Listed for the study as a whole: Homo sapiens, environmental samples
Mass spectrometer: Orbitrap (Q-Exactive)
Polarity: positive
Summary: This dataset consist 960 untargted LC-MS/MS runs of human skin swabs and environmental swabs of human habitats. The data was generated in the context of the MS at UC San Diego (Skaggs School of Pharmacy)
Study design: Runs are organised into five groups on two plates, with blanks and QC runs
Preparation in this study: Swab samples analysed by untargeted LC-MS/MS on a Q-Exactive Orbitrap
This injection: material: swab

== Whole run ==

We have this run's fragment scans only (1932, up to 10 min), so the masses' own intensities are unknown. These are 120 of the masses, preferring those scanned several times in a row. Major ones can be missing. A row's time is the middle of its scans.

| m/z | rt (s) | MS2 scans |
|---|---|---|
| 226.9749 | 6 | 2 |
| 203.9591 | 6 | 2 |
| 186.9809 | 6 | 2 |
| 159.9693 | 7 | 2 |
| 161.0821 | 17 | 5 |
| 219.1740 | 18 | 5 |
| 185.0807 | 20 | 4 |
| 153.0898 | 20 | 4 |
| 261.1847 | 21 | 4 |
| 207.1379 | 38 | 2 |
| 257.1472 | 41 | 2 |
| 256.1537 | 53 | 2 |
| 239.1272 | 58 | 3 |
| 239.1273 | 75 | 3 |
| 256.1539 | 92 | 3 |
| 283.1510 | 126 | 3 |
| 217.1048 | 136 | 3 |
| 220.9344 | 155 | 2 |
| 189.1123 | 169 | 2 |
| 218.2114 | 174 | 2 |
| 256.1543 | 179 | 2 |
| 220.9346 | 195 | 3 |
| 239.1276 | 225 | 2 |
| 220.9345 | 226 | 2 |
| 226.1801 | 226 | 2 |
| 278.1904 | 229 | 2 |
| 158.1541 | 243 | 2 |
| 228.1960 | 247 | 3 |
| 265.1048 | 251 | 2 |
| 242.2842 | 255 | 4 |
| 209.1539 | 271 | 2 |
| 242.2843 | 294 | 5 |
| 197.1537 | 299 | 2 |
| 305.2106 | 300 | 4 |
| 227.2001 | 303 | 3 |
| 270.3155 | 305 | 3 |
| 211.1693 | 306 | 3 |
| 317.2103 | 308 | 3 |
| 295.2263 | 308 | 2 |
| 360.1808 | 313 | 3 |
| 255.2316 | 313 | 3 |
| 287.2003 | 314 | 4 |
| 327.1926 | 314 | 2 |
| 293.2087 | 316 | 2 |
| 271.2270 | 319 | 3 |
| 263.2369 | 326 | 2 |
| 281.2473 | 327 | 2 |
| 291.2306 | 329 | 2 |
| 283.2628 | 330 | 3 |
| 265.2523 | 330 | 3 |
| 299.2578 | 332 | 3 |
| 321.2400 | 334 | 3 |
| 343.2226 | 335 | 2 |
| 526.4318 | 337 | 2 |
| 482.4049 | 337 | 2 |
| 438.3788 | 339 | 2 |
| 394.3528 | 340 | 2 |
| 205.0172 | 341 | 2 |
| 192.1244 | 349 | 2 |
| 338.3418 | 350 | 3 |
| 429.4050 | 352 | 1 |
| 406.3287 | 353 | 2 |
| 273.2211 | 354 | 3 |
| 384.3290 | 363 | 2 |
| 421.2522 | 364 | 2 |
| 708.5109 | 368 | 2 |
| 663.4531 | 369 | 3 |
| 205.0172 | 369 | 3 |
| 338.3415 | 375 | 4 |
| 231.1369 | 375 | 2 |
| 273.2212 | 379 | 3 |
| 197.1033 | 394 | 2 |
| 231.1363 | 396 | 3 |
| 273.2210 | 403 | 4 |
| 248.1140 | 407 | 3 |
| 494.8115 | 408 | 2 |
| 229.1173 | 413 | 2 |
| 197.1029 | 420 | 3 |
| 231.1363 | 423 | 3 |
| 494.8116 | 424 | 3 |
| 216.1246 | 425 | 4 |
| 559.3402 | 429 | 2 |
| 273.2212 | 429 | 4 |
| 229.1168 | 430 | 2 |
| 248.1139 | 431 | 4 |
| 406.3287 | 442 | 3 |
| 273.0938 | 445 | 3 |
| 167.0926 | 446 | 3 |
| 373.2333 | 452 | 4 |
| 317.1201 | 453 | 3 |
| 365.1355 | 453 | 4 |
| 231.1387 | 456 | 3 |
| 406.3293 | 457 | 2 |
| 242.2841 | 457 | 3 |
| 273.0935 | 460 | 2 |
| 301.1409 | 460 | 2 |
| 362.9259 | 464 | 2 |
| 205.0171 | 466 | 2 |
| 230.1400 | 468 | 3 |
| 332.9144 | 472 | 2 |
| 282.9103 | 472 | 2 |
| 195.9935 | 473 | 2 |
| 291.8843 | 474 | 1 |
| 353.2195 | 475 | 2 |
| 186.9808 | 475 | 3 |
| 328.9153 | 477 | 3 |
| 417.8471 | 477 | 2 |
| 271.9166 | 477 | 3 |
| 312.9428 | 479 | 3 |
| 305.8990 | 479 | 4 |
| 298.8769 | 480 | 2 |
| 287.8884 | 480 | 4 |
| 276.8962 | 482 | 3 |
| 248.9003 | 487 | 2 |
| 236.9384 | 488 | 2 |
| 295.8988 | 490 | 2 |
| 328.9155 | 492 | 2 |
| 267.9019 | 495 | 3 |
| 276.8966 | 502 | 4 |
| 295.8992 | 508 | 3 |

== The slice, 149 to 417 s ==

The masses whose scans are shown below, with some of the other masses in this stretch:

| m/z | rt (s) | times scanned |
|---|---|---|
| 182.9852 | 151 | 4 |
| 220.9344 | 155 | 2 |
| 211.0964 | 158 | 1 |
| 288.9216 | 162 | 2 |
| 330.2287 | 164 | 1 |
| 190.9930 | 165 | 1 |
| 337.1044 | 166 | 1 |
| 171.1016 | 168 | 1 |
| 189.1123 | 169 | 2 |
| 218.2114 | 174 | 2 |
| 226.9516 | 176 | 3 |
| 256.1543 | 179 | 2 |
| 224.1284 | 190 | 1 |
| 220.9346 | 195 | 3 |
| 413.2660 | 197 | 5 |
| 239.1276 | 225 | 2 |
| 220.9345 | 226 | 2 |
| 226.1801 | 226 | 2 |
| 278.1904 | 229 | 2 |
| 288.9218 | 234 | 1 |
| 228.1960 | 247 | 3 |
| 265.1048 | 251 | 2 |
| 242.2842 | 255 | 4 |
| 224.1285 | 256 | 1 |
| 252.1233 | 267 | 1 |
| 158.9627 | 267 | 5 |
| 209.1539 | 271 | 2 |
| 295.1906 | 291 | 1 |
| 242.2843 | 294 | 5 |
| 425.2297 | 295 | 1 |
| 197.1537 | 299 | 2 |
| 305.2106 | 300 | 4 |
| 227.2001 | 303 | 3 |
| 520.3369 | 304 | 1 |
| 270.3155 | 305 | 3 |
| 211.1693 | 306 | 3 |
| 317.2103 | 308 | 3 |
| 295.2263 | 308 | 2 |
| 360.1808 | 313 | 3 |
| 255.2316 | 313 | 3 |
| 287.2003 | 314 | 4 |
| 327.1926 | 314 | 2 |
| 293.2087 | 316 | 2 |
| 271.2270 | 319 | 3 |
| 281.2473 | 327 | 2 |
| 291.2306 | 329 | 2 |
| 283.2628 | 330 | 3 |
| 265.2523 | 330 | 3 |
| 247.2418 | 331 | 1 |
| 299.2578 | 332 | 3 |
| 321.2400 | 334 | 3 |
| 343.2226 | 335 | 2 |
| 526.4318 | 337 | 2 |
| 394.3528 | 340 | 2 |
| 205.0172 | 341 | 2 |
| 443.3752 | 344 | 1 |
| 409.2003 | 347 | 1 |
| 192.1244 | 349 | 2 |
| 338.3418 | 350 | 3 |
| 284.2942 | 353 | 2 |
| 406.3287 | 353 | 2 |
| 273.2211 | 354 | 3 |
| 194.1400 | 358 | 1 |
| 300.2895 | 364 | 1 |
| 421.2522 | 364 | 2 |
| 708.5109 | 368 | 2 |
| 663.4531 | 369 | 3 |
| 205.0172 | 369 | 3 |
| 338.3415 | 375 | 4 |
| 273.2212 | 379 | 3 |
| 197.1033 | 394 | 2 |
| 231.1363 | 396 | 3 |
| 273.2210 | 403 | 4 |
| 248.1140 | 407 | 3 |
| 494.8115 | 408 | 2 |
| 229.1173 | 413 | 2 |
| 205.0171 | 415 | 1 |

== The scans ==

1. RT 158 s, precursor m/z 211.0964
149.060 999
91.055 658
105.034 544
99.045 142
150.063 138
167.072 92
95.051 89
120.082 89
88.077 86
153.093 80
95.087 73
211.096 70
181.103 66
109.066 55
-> Tentatively 2-(2-Hydroxyethoxy)ethyl benzoate, O=C(OCCOCCO)c1ccccc1 (C11H14O4, [M+H]+).
Annotated peaks:
91.055 = C7H7+ (C4H8O4 lost)
95.087 = C7H11+ (C4H4O4 lost)
99.045 = C5H7O2+ (C6H8O2 lost)
105.034 = C7H5O+ (C4H10O3 lost)
109.066 = C7H9O+ (C4H6O3 lost)
149.060 = C9H9O2+ (C2H6O2 lost)
211.096 = C11H15O4+ precursor
Candidates for C11H14O4 [M+H]+, with the chance of each:
0.60 2-(2-Hydroxyethoxy)ethyl benzoate, O=C(OCCOCCO)c1ccccc1
0.40 other

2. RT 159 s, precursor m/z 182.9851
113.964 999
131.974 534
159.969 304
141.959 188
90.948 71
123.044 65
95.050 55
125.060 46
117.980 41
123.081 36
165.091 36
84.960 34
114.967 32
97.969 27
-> Likely inorganic or metal-containing ion.

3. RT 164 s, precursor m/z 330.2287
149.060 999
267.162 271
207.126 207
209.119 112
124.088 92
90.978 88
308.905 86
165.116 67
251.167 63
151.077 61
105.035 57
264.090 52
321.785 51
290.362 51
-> Tentative composition C17H32NO5+. This scan alone may not settle the call.
Annotated peaks:
105.035 = C7H5O+
149.060 = C9H9O2+

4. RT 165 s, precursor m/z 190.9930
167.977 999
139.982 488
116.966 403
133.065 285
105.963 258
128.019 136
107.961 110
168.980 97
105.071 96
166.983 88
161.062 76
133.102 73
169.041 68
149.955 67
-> Likely inorganic or metal-containing ion.

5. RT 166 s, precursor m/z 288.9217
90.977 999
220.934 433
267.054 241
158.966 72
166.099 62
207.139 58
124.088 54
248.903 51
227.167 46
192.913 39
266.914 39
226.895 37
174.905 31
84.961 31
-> Likely inorganic or metal-containing ion.

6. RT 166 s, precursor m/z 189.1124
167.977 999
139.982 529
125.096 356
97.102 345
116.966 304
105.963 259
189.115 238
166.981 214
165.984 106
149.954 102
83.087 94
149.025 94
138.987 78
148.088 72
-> Tentative composition C9H17O4+. Some main peaks are unassigned, so the spectrum may be mixed.

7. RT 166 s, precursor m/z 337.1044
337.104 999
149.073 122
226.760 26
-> The ion is C18H18NaO5+. This ion alone may not settle the call.

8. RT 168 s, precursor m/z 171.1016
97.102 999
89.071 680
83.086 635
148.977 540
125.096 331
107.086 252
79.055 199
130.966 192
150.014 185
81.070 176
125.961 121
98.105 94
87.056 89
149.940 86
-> Likely formula C9H14O3 ([M+H]+, ion C9H15O3+).
Annotated peaks:
79.055 = C6H7+ (C3H8O3 lost)
81.070 = C6H9+ (C3H6O3 lost)
83.086 = C6H11+ (C3H4O3 lost)
97.102 = C7H13+ (C2H2O3 lost)
107.086 = C8H11+ (CH2O2 + H2O lost)
125.096 = C8H13O+ (CH2O2 lost)

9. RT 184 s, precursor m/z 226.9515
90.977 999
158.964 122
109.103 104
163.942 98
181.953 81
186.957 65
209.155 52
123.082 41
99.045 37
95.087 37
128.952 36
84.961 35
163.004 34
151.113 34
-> Likely salt cluster ion.

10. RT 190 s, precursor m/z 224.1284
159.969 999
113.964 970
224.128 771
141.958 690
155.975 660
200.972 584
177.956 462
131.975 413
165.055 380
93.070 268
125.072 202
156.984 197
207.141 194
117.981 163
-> Tentative composition C12H18NO3+. This spectrum alone may not be enough to confirm it. Some main peaks are unassigned, so the spectrum may be mixed.

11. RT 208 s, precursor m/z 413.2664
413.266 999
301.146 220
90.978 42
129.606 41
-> The ion is C24H38NaO4+. This scan alone may not settle the call.

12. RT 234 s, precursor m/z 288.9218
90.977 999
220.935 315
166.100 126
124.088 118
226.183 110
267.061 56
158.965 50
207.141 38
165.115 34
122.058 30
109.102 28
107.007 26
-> Likely inorganic or metal-containing ion.

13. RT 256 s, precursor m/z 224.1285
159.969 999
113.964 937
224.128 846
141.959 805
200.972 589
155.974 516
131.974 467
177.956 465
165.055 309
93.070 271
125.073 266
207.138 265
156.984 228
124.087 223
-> Losses from the precursor: C3H9N to 165.055. Small ions: 93.070 C7H9+. No confident formula. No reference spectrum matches.

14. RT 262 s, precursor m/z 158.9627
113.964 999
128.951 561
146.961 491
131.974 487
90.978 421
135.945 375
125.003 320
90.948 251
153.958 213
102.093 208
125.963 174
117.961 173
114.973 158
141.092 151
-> Likely salt cluster ion.

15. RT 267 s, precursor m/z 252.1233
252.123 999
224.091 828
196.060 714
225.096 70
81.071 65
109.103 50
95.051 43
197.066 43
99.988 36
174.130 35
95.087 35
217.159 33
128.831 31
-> Tentative composition C13H18NO4+. This scan alone may not settle the call.

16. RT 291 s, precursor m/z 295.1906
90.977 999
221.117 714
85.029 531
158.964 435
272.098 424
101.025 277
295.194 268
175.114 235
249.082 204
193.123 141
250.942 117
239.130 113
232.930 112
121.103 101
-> The ion is C17H27O4+. Some main peaks are unassigned, so the spectrum may be mixed.

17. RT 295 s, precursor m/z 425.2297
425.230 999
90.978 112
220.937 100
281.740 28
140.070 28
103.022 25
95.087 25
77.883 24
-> The ion is C24H34NaO5+. This ion alone may not settle the call.

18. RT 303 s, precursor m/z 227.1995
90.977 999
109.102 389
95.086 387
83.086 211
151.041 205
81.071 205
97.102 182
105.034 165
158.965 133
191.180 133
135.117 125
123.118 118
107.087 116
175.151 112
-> Likely formula C14H26O2 ([M+H]+, ion C14H27O2+).

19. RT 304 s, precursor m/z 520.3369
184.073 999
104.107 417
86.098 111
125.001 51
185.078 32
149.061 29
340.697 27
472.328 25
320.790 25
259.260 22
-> Likely formula C26H50NO7P ([M+H]+, ion C26H51NO7P+). Class: Glycerophospholipids.
Annotated peaks:
104.107 = C5H14NO+
184.073 = C5H15NO4P+

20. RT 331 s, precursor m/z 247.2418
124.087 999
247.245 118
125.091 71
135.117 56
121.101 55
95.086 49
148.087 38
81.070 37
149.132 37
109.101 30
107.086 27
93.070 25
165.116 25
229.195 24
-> The ion is C18H31+. This scan alone may not settle the call. Some main peaks are unassigned, so the spectrum may be mixed.

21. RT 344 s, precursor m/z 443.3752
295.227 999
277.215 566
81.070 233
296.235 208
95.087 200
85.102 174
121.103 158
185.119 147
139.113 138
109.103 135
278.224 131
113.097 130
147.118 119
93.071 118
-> Small ions: 93.071 C7H9+, 81.070 C6H9+. No confident formula. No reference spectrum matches.

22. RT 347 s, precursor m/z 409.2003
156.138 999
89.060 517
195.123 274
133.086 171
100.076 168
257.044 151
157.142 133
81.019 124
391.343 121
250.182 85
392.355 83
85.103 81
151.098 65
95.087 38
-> Small ions: 151.098 C7H11N4+, 100.076 C5H10NO+, 89.060 C4H9O2+. Candidate ion formulas, none certain: C17H33N2O7S+ 0.10. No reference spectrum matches.

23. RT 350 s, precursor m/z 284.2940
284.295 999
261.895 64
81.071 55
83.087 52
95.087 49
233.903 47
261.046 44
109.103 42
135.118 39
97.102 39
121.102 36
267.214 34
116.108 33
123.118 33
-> Tentative composition C18H38NO+. This scan alone may not settle the call.

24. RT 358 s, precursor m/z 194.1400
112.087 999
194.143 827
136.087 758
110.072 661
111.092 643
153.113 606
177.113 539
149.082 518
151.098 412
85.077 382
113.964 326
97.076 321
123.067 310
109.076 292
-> Losses from the precursor: NH3 to 177.113, C2H7N to 149.082. Small ions: 123.067 C5H7N4+, 112.087 C5H10N3+, 111.092 C6H11N2+, 110.072 C5H8N3+, 109.076 C6H9N2+, 97.076 C5H9N2+, 85.077 C4H9N2+. No confident formula. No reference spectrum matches.

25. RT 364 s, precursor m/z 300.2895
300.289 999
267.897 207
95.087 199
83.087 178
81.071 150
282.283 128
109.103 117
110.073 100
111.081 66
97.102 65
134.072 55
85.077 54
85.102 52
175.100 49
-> The ion is C18H38NO2+. Possibly formed in the source.

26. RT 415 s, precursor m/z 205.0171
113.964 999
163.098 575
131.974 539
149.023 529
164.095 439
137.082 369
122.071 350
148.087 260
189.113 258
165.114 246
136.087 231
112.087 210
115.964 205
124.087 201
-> No confident formula. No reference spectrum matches.

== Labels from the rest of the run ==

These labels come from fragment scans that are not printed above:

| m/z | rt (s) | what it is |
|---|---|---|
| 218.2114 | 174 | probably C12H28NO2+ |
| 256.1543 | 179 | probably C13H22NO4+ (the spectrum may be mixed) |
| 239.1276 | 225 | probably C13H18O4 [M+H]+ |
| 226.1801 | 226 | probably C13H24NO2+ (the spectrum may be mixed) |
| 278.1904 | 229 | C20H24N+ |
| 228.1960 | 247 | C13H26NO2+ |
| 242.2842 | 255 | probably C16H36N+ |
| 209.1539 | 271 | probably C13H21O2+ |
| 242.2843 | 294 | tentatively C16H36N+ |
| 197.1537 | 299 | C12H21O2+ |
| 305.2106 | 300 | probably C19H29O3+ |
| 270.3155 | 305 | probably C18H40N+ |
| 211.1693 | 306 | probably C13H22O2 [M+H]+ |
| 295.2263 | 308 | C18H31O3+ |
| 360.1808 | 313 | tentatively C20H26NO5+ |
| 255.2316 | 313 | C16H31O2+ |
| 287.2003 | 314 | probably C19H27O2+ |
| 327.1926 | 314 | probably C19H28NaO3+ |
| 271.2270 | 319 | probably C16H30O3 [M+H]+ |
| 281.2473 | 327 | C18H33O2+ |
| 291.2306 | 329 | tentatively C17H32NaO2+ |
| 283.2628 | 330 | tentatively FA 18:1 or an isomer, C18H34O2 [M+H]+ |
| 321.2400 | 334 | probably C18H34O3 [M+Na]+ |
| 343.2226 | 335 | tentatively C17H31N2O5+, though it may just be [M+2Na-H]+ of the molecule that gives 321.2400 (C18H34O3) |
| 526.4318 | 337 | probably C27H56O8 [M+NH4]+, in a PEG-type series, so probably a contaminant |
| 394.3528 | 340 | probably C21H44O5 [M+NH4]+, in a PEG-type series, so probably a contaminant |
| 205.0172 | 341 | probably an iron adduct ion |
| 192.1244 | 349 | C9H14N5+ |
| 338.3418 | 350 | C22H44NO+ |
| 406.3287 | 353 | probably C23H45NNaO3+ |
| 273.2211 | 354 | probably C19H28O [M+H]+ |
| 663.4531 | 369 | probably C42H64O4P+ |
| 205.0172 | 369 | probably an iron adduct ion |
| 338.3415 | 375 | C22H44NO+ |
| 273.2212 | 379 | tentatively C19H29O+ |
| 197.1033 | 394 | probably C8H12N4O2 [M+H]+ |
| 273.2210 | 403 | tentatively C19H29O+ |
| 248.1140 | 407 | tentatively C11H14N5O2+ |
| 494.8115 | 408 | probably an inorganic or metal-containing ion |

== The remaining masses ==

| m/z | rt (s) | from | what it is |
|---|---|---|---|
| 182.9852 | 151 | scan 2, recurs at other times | probably an inorganic or metal-containing ion (perhaps background, or a peak's tail) |
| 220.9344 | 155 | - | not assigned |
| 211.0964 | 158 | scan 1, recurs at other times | tentatively 2-(2-Hydroxyethoxy)ethyl benzoate, C11H14O4 [M+H]+, usually a lab contaminant (perhaps background, or a peak's tail) |
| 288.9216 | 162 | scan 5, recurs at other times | probably an inorganic or metal-containing ion (perhaps background, or a peak's tail) |
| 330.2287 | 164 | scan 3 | tentatively C17H32NO5+ |
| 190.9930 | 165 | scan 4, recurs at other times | probably an inorganic or metal-containing ion (perhaps background, or a peak's tail) |
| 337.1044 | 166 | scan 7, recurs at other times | probably C18H18NaO5+ (perhaps background, or a peak's tail) |
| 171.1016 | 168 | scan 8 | probably C9H14O3 [M+H]+ |
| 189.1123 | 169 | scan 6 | tentatively C9H17O4+ (the spectrum may be mixed) |
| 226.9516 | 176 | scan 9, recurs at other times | probably a salt cluster ion (perhaps background, or a peak's tail) |
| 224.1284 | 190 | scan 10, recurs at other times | tentatively C12H18NO3+ (the spectrum may be mixed) (perhaps background, or a peak's tail) |
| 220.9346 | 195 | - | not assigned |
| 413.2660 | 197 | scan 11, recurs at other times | probably C24H38NaO4+ (perhaps background, or a peak's tail) |
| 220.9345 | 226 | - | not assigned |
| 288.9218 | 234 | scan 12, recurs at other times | probably an inorganic or metal-containing ion (perhaps background, or a peak's tail) |
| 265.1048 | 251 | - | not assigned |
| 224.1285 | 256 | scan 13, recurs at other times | not assigned (perhaps background, or a peak's tail) |
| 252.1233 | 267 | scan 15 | tentatively C13H18NO4+ |
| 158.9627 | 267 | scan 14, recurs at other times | probably a salt cluster ion (perhaps background, or a peak's tail) |
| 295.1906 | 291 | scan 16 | probably C17H27O4+ (the spectrum may be mixed) |
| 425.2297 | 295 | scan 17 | probably C24H34NaO5+ |
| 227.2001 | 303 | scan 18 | probably C14H26O2 [M+H]+ |
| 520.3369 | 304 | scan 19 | probably C26H50NO7P [M+H]+ |
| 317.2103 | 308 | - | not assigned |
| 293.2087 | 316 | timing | probably [M+Na]+ of the molecule that gives 271.2270 (C16H30O3) |
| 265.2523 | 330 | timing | probably [M+H-H2O]+ of the molecule that gives 283.2628 (tentatively FA 18:1 or an isomer) |
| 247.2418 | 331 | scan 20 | probably C18H31+ (the spectrum may be mixed) |
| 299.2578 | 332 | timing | probably [M+H]+ of the molecule that gives 321.2400 (C18H34O3) |
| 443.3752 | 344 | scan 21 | not assigned |
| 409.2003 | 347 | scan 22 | not assigned |
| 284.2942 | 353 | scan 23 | tentatively C18H38NO+ |
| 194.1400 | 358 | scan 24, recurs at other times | not assigned (perhaps background, or a peak's tail) |
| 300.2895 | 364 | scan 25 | probably C18H38NO2+ |
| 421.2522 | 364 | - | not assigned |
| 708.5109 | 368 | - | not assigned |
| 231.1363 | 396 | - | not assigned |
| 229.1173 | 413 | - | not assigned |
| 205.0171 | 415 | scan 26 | not assigned |

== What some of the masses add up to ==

- At 319 s, 2 masses probably come from one molecule, C16H30O3: 271.2270 [M+H]+ and 293.2087 [M+Na]+.
- At 330 s, 2 masses probably come from one molecule, tentatively FA 18:1 or an isomer (C18H34O2): 283.2628 [M+H]+ and 265.2523 [M+H-H2O]+.
- At 334 s, 2 masses probably come from one molecule, C18H34O3: 321.2400 [M+Na]+ and 299.2578 [M+H]+.